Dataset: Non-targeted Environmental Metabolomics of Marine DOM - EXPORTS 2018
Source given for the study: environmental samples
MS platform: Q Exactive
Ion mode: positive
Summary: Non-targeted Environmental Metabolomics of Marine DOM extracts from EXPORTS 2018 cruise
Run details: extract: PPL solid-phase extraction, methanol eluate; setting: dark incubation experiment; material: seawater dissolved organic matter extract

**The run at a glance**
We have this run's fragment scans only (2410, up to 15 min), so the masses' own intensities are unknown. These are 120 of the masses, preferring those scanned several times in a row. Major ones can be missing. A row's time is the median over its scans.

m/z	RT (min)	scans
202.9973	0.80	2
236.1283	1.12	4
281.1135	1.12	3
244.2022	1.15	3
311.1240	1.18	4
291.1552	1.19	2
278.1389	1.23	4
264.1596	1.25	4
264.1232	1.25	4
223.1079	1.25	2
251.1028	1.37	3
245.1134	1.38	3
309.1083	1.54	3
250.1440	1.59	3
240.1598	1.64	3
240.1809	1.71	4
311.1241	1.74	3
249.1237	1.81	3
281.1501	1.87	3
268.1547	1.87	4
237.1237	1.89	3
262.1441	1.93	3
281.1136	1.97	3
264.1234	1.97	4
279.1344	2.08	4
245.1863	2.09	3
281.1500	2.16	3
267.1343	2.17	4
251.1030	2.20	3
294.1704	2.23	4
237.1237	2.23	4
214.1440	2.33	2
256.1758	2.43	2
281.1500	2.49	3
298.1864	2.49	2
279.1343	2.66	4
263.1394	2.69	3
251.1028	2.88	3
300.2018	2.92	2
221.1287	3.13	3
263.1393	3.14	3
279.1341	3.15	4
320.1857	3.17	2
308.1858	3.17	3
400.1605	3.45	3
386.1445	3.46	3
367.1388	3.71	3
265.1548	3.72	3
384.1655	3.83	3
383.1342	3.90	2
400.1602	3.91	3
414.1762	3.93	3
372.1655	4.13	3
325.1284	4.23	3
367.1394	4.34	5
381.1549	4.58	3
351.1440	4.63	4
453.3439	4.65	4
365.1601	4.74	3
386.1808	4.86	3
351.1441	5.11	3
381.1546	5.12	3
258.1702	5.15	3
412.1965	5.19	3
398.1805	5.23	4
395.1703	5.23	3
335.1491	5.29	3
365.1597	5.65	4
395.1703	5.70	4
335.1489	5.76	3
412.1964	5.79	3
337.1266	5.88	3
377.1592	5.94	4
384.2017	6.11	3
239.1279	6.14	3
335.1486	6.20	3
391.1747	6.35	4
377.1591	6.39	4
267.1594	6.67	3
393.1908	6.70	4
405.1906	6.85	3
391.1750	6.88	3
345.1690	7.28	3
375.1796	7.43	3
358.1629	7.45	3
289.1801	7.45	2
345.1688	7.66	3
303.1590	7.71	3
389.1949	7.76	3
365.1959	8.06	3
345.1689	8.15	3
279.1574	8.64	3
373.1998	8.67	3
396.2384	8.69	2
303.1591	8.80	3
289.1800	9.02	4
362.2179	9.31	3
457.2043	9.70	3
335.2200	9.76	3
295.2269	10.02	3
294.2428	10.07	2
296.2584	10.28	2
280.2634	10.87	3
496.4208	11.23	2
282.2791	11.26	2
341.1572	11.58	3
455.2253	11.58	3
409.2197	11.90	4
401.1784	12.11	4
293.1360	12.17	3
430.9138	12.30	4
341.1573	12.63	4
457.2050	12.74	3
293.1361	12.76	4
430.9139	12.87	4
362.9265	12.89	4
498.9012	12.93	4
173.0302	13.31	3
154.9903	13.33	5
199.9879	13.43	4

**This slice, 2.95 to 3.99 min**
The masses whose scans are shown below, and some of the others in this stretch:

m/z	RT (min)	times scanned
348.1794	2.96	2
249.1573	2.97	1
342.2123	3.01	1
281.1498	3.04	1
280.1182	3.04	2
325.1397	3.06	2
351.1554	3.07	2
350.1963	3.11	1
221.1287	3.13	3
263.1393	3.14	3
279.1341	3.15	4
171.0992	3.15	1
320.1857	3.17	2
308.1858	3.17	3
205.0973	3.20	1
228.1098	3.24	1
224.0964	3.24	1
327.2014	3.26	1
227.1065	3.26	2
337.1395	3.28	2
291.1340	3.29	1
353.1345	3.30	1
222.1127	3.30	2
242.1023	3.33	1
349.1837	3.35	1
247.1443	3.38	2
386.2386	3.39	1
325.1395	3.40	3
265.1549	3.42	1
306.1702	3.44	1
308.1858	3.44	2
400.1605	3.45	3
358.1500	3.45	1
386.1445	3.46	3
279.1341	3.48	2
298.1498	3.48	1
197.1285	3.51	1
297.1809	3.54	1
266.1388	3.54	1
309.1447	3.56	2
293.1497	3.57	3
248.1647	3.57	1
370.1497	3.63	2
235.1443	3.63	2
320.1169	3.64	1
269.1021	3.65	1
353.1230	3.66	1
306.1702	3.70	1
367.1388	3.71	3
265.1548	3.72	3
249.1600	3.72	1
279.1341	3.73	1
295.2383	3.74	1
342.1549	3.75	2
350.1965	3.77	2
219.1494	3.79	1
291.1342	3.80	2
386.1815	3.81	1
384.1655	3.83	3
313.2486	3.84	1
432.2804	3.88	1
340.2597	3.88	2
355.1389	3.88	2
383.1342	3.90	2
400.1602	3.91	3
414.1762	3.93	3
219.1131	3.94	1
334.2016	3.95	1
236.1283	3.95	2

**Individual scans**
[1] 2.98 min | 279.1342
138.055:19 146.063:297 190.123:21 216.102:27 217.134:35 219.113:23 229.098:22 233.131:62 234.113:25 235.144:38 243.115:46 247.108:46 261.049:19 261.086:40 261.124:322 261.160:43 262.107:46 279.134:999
Tentative composition C14H19N2O4+.

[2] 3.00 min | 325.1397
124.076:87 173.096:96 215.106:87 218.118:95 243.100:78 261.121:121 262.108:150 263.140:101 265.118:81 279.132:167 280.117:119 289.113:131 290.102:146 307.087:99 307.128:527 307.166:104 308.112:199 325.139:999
Composition C15H21N2O6+; not identified further. Confidence 0.99.
Annotated peaks:
- 325.139 C15H21N2O6+ precursor
- 308.112 C15H18NO6+ (loss of NH3)
- 290.102 C15H16NO5+ (loss of H2O + NH3)
- 280.117 C14H18NO5+ (loss of CH3NO)
- 265.118 C13H17N2O4+ (loss of C2H4O2)
- 263.140 C14H19N2O3+ (loss of CH2O3)
- 262.108 C14H16NO4+ (loss of CH5NO2)
- 218.118 C13H16NO2+ (loss of C2H5NO4)
- 173.096 C12H13O+ (loss of C3H8N2O5)
- 124.076 C7H10NO+

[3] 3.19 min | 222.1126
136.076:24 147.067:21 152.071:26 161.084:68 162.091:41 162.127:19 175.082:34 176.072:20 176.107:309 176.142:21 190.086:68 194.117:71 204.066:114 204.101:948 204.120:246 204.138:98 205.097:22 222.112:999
Likely formula C12H15NO3 ([M+H]+, ion C12H16NO3+). Confidence 0.90.
Annotated peaks:
- 222.112 C12H16NO3+ precursor
- 204.101 C12H14NO2+ (loss of H2O)
- 194.117 C11H16NO2+ (loss of CO)
- 190.086 C11H12NO2+ (loss of CH4O)
- 176.107 C11H14NO+ (loss of CH2O2)
- 162.091 C10H12NO+ (loss of C2H4O2)

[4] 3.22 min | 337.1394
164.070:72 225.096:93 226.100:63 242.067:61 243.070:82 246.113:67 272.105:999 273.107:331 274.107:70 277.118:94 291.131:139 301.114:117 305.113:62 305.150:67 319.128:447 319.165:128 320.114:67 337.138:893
Composition C16H21N2O6+; not identified further. A better scan would help confirm this.

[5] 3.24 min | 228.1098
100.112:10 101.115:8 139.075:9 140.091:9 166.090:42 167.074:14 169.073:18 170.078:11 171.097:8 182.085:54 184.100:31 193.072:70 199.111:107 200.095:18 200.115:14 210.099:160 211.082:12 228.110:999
Neutral losses: H2O to 210.099, H2O + NH3 to 193.072.

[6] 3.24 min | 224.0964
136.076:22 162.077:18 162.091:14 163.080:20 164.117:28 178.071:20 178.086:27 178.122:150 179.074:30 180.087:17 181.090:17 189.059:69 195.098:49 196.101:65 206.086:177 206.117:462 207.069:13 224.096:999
Neutral losses: H2O to 206.086, CO to 196.101, H2O + NH3 to 189.059.

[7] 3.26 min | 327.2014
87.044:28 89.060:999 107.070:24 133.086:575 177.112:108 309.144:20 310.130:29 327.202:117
Likely heptaethylene glycol, OCCOCCOCCOCCOCCOCCOCCO or a close isomer (C14H30O8, [M+H]+). Confidence 0.70.
Annotated peaks:
- 327.202 C14H31O8+ precursor
- 177.112 C8H17O4+ (loss of C6H14O4)
- 133.086 C6H13O3+ (loss of C8H18O5)
- 89.060 C4H9O2+
Possible structures for C14H30O8 [M+H]+ (probability):
- 0.14 heptaethylene glycol, OCCOCCOCCOCCOCCOCCOCCO
- 0.86 not listed

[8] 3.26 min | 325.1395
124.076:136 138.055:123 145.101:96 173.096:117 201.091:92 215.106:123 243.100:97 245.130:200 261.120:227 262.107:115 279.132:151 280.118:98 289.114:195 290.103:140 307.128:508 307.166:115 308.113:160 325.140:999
Composition C15H21N2O6+; not identified further. A better scan would help confirm this. Confidence 0.93.
Annotated peaks:
- 325.140 C15H21N2O6+ precursor
- 308.113 C15H18NO6+ (loss of NH3)
- 290.103 C15H16NO5+ (loss of H2O + NH3)
- 280.118 C14H18NO5+ (loss of CH3NO)
- 262.107 C14H16NO4+ (loss of CH5NO2)
- 215.106 C14H15O2+ (loss of CH6N2O4)
- 201.091 C13H13O2+ (loss of C2H8N2O4)
- 173.096 C12H13O+ (loss of C3H8N2O5)
- 145.101 C11H13+ (loss of C4H8N2O6)
- 138.055 C7H8NO2+ (loss of C8H13NO4)
- 124.076 C7H10NO+

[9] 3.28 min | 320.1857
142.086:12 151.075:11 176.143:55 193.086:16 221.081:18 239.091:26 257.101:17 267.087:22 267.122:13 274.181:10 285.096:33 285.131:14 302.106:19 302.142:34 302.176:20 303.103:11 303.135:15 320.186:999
Tentative composition C18H26NO4+. A better scan would help confirm this. Confidence 0.80.
Annotated peaks:
- 320.186 C18H26NO4+ precursor
- 302.176 C18H24NO3+ (loss of H2O)
- 274.181 C17H24NO2+ (loss of CH2O2)
- 221.081 C12H13O4+ (loss of C6H13N)
- 193.086 C11H13O3+ (loss of C7H13NO)
- 176.143 C12H18N+ (loss of C6H8O4)
- 151.075 C9H11O2+ (loss of C9H15NO2)
- 142.086 C7H12NO2+ (loss of C11H14O2)

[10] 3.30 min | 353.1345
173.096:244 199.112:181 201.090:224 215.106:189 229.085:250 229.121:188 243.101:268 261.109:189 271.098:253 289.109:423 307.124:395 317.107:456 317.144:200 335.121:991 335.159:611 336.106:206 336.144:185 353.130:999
Tentative composition C16H21N2O7+. This spectrum alone may not be enough to confirm it.

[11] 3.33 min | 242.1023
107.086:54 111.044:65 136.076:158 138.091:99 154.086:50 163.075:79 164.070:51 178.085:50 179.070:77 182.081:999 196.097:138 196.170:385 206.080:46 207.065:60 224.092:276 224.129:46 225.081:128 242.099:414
Likely formula C11H15NO5 ([M+H]+, ion C11H16NO5+). Confidence 0.89.
Annotated peaks:
- 224.092 C11H14NO4+ (loss of H2O)
- 207.065 C11H11O4+ (loss of H2O + NH3)
- 196.097 C10H14NO3+ (loss of CH2O2)
- 182.081 C9H12NO3+ (loss of C2H4O2)
- 179.070 C10H11O3+ (loss of CH5NO2)
- 164.070 C9H10NO2+ (loss of C2H6O3)
- 163.075 C10H11O2+ (loss of CH5NO3)
- 154.086 C8H12NO2+ (loss of C3H4O3)
- 138.091 C8H12NO+ (loss of C3H4O4)
- 136.076 C8H10NO+ (loss of C3H6O4)
- 111.044 C6H7O2+ (loss of C5H9NO3)
- 107.086 C8H11+ (loss of C3H5NO5)

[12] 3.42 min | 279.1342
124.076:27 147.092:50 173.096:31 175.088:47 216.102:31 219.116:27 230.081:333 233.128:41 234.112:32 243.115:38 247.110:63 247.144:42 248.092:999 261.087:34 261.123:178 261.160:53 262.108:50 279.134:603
Composition C14H19N2O4+; not identified further. Confidence 0.95.
Annotated peaks:
- 279.134 C14H19N2O4+ precursor
- 262.108 C14H16NO4+ (loss of NH3)
- 261.123 C14H17N2O3+ (loss of H2O)
- 248.092 C13H14NO4+ (loss of CH5N)
- 233.128 C13H17N2O2+ (loss of CH2O2)
- 230.081 C13H12NO3+
- 175.088 C10H11N2O+ (loss of C4H8O3)
- 147.092 C9H11N2+ (loss of C5H8O4)

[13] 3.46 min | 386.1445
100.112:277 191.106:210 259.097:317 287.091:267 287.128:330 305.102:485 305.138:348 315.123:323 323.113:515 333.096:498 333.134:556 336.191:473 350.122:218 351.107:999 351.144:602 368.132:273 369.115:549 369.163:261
Composition C17H24NO9+; not identified further. Confidence 1.00.
Annotated peaks:
- 351.107 C17H19O8+ (loss of H2O + NH3)
- 333.096 C17H17O7+ (loss of 2 H2O + NH3)
- 323.113 C16H19O7+ (loss of CH5NO2)
- 305.102 C16H17O6+
- 287.091 C16H15O5+
- 259.097 C15H15O4+
- 191.106 C12H15O2+ (loss of C5H9NO7)

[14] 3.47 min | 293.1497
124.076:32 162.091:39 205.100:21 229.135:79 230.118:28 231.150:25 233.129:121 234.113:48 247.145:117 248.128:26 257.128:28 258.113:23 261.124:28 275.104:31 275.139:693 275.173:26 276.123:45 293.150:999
Composition C15H21N2O4+; not identified further. Confidence 1.00.
Annotated peaks:
- 293.150 C15H21N2O4+ precursor
- 276.123 C15H18NO4+ (loss of NH3)
- 275.139 C15H19N2O3+ (loss of H2O)
- 261.124 C14H17N2O3+ (loss of CH4O)
- 257.128 C15H17N2O2+ (loss of 2 H2O)
- 247.145 C14H19N2O2+ (loss of CH2O2)
- 234.113 C13H16NO3+ (loss of C2H5NO)
- 233.129 C13H17N2O2+ (loss of C2H4O2)
- 230.118 C14H16NO2+ (loss of CH5NO2)
- 162.091 C10H12NO+ (loss of C5H9NO3)
- 124.076 C7H10NO+ (loss of C8H11NO3)

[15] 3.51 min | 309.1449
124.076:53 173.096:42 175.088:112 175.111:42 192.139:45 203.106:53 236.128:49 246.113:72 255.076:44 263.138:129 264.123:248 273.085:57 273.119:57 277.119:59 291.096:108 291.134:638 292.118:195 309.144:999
Composition C15H21N2O5+; not identified further. Confidence 0.99.
Annotated peaks:
- 309.144 C15H21N2O5+ precursor
- 292.118 C15H18NO5+ (loss of NH3)
- 291.134 C15H19N2O4+ (loss of H2O)
- 277.119 C14H17N2O4+ (loss of CH4O)
- 264.123 C14H18NO4+ (loss of CH3NO)
- 246.113 C14H16NO3+ (loss of CH5NO2)
- 236.128 C13H18NO3+ (loss of C2H3NO2)
- 192.139 C12H18NO+ (loss of C3H3NO4)
- 175.111 C12H15O+ (loss of C3H6N2O4)
- 175.088 C10H11N2O+ (loss of C5H10O4)
- 173.096 C12H13O+ (loss of C3H8N2O4)
- 124.076 C7H10NO+ (loss of C8H11NO4)

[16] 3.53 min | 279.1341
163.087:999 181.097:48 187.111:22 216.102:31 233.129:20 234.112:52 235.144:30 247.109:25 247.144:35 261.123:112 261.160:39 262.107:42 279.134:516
Tentative composition C14H19N2O4+. Confidence 0.89.
Annotated peaks:
- 279.134 C14H19N2O4+ precursor
- 262.107 C14H16NO4+ (loss of NH3)
- 261.123 C14H17N2O3+ (loss of H2O)
- 234.112 C13H16NO3+ (loss of CH3NO)
- 181.097 C9H13N2O2+ (loss of C5H6O2)
- 163.087 C9H11N2O+ (loss of C5H8O3)

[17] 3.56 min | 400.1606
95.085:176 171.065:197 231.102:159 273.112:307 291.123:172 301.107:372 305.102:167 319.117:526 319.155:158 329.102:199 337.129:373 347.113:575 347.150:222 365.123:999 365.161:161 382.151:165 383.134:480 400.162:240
Composition C18H26NO9+; not identified further. Confidence 1.00.
Annotated peaks:
- 400.162 C18H26NO9+ precursor
- 383.134 C18H23O9+ (loss of NH3)
- 382.151 C18H24NO8+ (loss of H2O)
- 365.123 C18H21O8+ (loss of H2O + NH3)
- 347.113 C18H19O7+ (loss of 2 H2O + NH3)
- 337.129 C17H21O7+ (loss of CH5NO2)
- 329.102 C18H17O6+
- 319.117 C17H19O6+
- 305.102 C16H17O6+
- 301.107 C17H17O5+
- 291.123 C16H19O5+ (loss of C2H7NO4)
- 273.112 C16H17O4+
- 231.102 C14H15O3+ (loss of C4H11NO6)
- 171.065 C8H11O4+
- 95.085 C7H11+

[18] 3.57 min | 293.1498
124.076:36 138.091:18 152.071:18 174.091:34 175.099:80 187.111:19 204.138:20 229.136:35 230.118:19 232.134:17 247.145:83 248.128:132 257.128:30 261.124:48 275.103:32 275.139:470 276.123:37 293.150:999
Likely formula C15H20N2O4 ([M+H]+, ion C15H21N2O4+). Confidence 0.75.
Annotated peaks:
- 293.150 C15H21N2O4+ precursor
- 276.123 C15H18NO4+ (loss of NH3)
- 275.139 C15H19N2O3+ (loss of H2O)
- 261.124 C14H17N2O3+ (loss of CH4O)
- 257.128 C15H17N2O2+ (loss of 2 H2O)
- 248.128 C14H18NO3+ (loss of CH3NO)
- 247.145 C14H19N2O2+ (loss of CH2O2)
- 204.138 C13H18NO+ (loss of C2H3NO3)
- 187.111 C13H15O+ (loss of C2H6N2O3)
- 175.099 C11H13NO+•
- 174.091 C11H12NO+ (loss of C4H9NO3)
- 124.076 C7H10NO+ (loss of C8H11NO3)
Possible structures for C15H20N2O4 [M+H]+ (probability):
- 0.06 Bripiodionen, CC(C)C1OC(=C2C(=O)C(CC(N)=O)N=C2O)C=CC1C
- 0.05 Epiderstatin, CC1CC(C)C(O)=NC1=CC(=O)CC1CC(=O)N=C(O)C1
- 0.89 not listed

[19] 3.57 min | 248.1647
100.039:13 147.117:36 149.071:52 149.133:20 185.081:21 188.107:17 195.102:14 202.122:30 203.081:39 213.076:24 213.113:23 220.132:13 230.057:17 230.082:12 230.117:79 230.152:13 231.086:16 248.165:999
Tentative composition C15H22NO2+. This ion alone may not settle the call.

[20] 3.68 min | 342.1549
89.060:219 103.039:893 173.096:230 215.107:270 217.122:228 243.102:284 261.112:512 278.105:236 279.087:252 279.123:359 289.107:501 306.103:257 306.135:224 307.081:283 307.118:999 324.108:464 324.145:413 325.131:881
Composition C16H24NO7+; not identified further. Confidence 1.00.
Annotated peaks:
- 324.145 C16H22NO6+ (loss of H2O)
- 307.118 C16H19O6+ (loss of H2O + NH3)
- 289.107 C16H17O5+ (loss of 2 H2O + NH3)
- 279.123 C15H19O5+ (loss of CH5NO2)
- 279.087 C14H15O6+
- 261.112 C15H17O4+
- 243.102 C15H15O3+
- 217.122 C14H17O2+ (loss of C2H7NO5)
- 215.107 C14H15O2+
- 173.096 C12H13O+ (loss of C4H11NO6)
- 103.039 C4H7O3+
- 89.060 C4H9O2+

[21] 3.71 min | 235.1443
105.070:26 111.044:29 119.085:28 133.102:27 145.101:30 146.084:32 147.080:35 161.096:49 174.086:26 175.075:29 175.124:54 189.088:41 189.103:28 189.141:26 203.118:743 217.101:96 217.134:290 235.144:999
Likely formula C13H18N2O2 ([M+H]+, ion C13H19N2O2+). Confidence 0.81.
Annotated peaks:
- 235.144 C13H19N2O2+ precursor
- 217.134 C13H17N2O+ (loss of H2O)
- 203.118 C12H15N2O+ (loss of CH4O)
- 175.124 C11H15N2+ (loss of C2H4O2)
- 161.096 C11H13O+ (loss of C2H6N2O)
- 147.080 C10H11O+ (loss of C3H8N2O)
- 145.101 C11H13+ (loss of C2H6N2O2)

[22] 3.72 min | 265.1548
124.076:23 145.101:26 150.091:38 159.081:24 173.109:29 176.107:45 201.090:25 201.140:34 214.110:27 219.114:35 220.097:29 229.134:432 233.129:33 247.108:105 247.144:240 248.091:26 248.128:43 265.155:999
Composition C14H21N2O3+; not identified further. Confidence 0.99.
Annotated peaks:
- 265.155 C14H21N2O3+ precursor
- 248.128 C14H18NO3+ (loss of NH3)
- 247.144 C14H19N2O2+ (loss of H2O)
- 233.129 C13H17N2O2+ (loss of CH4O)
- 229.134 C14H17N2O+ (loss of 2 H2O)
- 220.097 C12H14NO3+ (loss of C2H7N)
- 176.107 C11H14NO+ (loss of C3H7NO2)
- 159.081 C11H11O+ (loss of C3H10N2O2)
- 150.091 C9H12NO+ (loss of C5H9NO2)
- 145.101 C11H13+ (loss of C3H8N2O3)
- 124.076 C7H10NO+ (loss of C7H11NO2)

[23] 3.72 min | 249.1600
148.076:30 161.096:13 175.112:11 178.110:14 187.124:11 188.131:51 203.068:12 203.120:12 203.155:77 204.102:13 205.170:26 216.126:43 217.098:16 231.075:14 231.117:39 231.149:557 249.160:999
Composition C14H21N2O2+; not identified further. Confidence 0.97.
Annotated peaks:
- 249.160 C14H21N2O2+ precursor
- 231.149 C14H19N2O+ (loss of H2O)
- 205.170 C13H21N2+ (loss of CO2)
- 203.155 C13H19N2+ (loss of CH2O2)
- 148.076 C9H10NO+ (loss of C5H11NO)

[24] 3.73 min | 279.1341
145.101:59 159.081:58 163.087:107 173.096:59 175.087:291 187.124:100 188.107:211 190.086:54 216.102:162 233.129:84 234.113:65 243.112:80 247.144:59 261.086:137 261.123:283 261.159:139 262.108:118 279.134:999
Tentative composition C14H19N2O4+. Confidence 0.82.
Annotated peaks:
- 279.134 C14H19N2O4+ precursor
- 262.108 C14H16NO4+ (loss of NH3)
- 261.123 C14H17N2O3+ (loss of H2O)
- 234.113 C13H16NO3+ (loss of CH3NO)
- 233.129 C13H17N2O2+ (loss of CH2O2)
- 216.102 C13H14NO2+ (loss of CH5NO2)
- 190.086 C11H12NO2+ (loss of C3H7NO2)
- 188.107 C12H14NO+ (loss of C2H5NO3)
- 175.087 C10H11N2O+ (loss of C4H8O3)
- 173.096 C12H13O+ (loss of C2H6N2O3)
- 163.087 C9H11N2O+ (loss of C5H8O3)
- 159.081 C11H11O+ (loss of C3H8N2O3)
- 145.101 C11H13+ (loss of C3H6N2O4)

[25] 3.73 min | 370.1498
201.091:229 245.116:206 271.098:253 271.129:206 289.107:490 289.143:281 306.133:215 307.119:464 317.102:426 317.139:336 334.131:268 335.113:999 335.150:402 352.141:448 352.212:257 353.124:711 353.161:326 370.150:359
Composition C17H24NO8+; not identified further. Confidence 1.00.
Annotated peaks:
- 370.150 C17H24NO8+ precursor
- 353.124 C17H21O8+ (loss of NH3)
- 335.113 C17H19O7+ (loss of H2O + NH3)
- 317.102 C17H17O6+ (loss of 2 H2O + NH3)
- 307.119 C16H19O6+ (loss of CH5NO2)
- 306.133 C16H20NO5+ (loss of CH2O2 + H2O)
- 289.107 C16H17O5+
- 201.091 C13H13O2+ (loss of C4H11NO6)

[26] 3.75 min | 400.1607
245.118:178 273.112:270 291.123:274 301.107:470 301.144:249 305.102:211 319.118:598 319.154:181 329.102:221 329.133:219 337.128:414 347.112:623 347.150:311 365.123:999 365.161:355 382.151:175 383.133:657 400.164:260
Composition C18H26NO9+; not identified further. Confidence 1.00.
Annotated peaks:
- 400.164 C18H26NO9+ precursor
- 383.133 C18H23O9+ (loss of NH3)
- 382.151 C18H24NO8+ (loss of H2O)
- 365.123 C18H21O8+ (loss of H2O + NH3)
- 347.112 C18H19O7+ (loss of 2 H2O + NH3)
- 337.128 C17H21O7+ (loss of CH5NO2)
- 329.102 C18H17O6+
- 319.118 C17H19O6+
- 305.102 C16H17O6+
- 301.107 C17H17O5+
- 291.123 C16H19O5+ (loss of C2H7NO4)
- 273.112 C16H17O4+
- 245.118 C15H17O3+ (loss of C3H9NO6)

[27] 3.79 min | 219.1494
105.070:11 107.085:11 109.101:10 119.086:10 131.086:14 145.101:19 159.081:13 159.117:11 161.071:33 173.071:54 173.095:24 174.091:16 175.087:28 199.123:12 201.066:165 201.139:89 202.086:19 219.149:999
Tentative composition C13H19N2O+.

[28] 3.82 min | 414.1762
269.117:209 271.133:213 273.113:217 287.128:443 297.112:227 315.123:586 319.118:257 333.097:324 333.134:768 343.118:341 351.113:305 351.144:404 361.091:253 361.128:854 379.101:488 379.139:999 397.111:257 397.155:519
Likely formula C19H24O9 ([M+NH4]+, ion C19H28NO9+). Confidence 0.96.
Annotated peaks:
- 379.139 C19H23O8+ (loss of H2O + NH3)
- 361.128 C19H21O7+ (loss of 2 H2O + NH3)
- 351.144 C18H23O7+ (loss of CH5NO2)
- 343.118 C19H19O6+
- 333.134 C18H21O6+
- 333.097 C17H17O7+
- 319.118 C17H19O6+
- 315.123 C18H19O5+
- 297.112 C18H17O4+
- 287.128 C17H19O4+
- 273.113 C16H17O4+
- 271.133 C17H19O3+
- 269.117 C17H17O3+

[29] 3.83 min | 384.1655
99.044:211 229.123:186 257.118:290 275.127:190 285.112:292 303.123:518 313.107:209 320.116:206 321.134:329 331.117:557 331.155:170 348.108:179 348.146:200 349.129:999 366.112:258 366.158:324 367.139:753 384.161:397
Composition C18H26NO8+; not identified further. Confidence 1.00.
Annotated peaks:
- 384.161 C18H26NO8+ precursor
- 367.139 C18H23O8+ (loss of NH3)
- 349.129 C18H21O7+ (loss of H2O + NH3)
- 348.146 C18H22NO6+ (loss of 2 H2O)
- 331.117 C18H19O6+ (loss of 2 H2O + NH3)
- 321.134 C17H21O6+ (loss of CH5NO2)
- 313.107 C18H17O5+
- 303.123 C17H19O5+
- 285.112 C17H17O4+
- 275.127 C16H19O4+ (loss of C2H7NO4)
- 257.118 C16H17O3+
- 229.123 C15H17O2+ (loss of C3H9NO6)
- 99.044 C5H7O2+

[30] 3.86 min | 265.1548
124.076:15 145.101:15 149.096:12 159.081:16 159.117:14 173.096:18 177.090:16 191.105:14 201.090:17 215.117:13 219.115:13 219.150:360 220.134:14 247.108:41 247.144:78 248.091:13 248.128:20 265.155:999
Composition C14H21N2O3+; not identified further. Confidence 0.99.
Annotated peaks:
- 265.155 C14H21N2O3+ precursor
- 248.128 C14H18NO3+ (loss of NH3)
- 247.144 C14H19N2O2+ (loss of H2O)
- 219.150 C13H19N2O+ (loss of CH2O2)
- 177.090 C11H13O2+ (loss of C3H8N2O)
- 173.096 C12H13O+ (loss of C2H8N2O2)
- 159.081 C11H11O+ (loss of C3H10N2O2)
- 145.101 C11H13+ (loss of C3H8N2O3)
- 124.076 C7H10NO+ (loss of C7H11NO2)

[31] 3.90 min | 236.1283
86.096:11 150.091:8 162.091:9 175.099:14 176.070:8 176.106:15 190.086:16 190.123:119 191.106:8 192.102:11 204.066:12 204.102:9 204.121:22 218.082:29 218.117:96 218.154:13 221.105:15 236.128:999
Composition C13H18NO3+; not identified further. Confidence 1.00.
Annotated peaks:
- 236.128 C13H18NO3+ precursor
- 221.105 C12H15NO3+•
- 218.117 C13H16NO2+ (loss of H2O)
- 204.102 C12H14NO2+ (loss of CH4O)
- 192.102 C11H14NO2+ (loss of C2H4O)
- 191.106 C12H15O2+ (loss of CH3NO)
- 190.123 C12H16NO+ (loss of CH2O2)
- 190.086 C11H12NO2+ (loss of C2H6O)
- 176.106 C11H14NO+ (loss of C2H4O2)
- 176.070 C10H10NO2+ (loss of C3H8O)
- 175.099 C11H13NO+•
- 162.091 C10H12NO+ (loss of C3H6O2)
- 150.091 C9H12NO+ (loss of C4H6O2)
- 86.096 C5H12N+ (loss of C8H6O3)

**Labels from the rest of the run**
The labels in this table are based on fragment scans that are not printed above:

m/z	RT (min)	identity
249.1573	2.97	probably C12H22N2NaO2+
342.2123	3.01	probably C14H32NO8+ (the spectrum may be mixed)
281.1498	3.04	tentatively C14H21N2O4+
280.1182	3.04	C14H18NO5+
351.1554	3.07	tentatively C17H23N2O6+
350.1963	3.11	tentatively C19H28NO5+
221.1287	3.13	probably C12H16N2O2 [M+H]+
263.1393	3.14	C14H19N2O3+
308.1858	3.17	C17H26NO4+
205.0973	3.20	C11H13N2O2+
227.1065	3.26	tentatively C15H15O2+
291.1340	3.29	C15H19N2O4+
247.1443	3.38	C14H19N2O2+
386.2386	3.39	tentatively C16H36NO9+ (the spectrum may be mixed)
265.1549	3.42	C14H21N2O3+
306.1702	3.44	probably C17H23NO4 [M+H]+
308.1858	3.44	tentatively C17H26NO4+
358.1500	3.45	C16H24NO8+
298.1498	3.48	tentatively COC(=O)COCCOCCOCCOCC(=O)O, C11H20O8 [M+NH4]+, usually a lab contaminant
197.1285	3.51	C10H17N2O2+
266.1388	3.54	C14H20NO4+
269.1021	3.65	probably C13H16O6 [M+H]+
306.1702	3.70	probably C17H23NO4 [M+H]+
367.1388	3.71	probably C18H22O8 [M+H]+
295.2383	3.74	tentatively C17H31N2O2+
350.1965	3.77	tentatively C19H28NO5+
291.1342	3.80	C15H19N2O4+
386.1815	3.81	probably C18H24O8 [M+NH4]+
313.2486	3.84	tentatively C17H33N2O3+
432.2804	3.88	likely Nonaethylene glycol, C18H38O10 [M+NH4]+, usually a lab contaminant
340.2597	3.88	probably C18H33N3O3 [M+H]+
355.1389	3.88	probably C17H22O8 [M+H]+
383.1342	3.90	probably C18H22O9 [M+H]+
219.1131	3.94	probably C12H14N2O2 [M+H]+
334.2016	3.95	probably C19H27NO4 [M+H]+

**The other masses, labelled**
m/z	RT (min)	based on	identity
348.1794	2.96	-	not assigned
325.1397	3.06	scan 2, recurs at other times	C15H21N2O6+ (perhaps background, or a peak's tail)
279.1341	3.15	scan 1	tentatively C14H19N2O4+
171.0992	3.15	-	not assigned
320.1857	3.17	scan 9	tentatively C18H26NO4+
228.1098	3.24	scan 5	not assigned
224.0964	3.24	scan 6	not assigned
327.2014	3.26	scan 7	likely heptaethylene glycol or an isomer, C14H30O8 [M+H]+, usually a lab contaminant
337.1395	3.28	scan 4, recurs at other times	probably C16H21N2O6+ (perhaps background, or a peak's tail)
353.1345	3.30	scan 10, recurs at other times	tentatively C16H21N2O7+ (perhaps background, or a peak's tail)
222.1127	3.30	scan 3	probably C12H15NO3 [M+H]+
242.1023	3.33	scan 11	probably C11H15NO5 [M+H]+
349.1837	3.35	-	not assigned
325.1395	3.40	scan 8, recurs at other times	probably C15H21N2O6+ (perhaps background, or a peak's tail)
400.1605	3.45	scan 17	C18H26NO9+
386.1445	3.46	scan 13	C17H24NO9+
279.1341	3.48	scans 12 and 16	C14H19N2O4+
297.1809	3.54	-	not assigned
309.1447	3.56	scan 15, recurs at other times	C15H21N2O5+ (perhaps background, or a peak's tail)
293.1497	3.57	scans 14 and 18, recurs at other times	probably C15H20N2O4 [M+H]+ (perhaps background, or a peak's tail)
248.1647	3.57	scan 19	tentatively C15H22NO2+
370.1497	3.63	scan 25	C17H24NO8+
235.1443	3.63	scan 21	probably C13H18N2O2 [M+H]+
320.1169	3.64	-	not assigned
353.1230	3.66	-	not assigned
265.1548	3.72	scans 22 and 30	C14H21N2O3+
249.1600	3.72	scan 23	C14H21N2O2+
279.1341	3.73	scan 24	tentatively C14H19N2O4+
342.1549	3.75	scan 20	C16H24NO7+
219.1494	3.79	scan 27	tentatively C13H19N2O+
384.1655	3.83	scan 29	C18H26NO8+
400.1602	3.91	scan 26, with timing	probably [M+NH4]+ of the molecule that gives 383.1342 (C18H22O9)
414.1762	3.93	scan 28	probably C19H24O9 [M+NH4]+
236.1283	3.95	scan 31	C13H18NO3+

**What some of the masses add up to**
- At 3.90 min, 2 masses probably come from one molecule, C18H22O9: 383.1342 [M+H]+ and 400.1602 [M+NH4]+.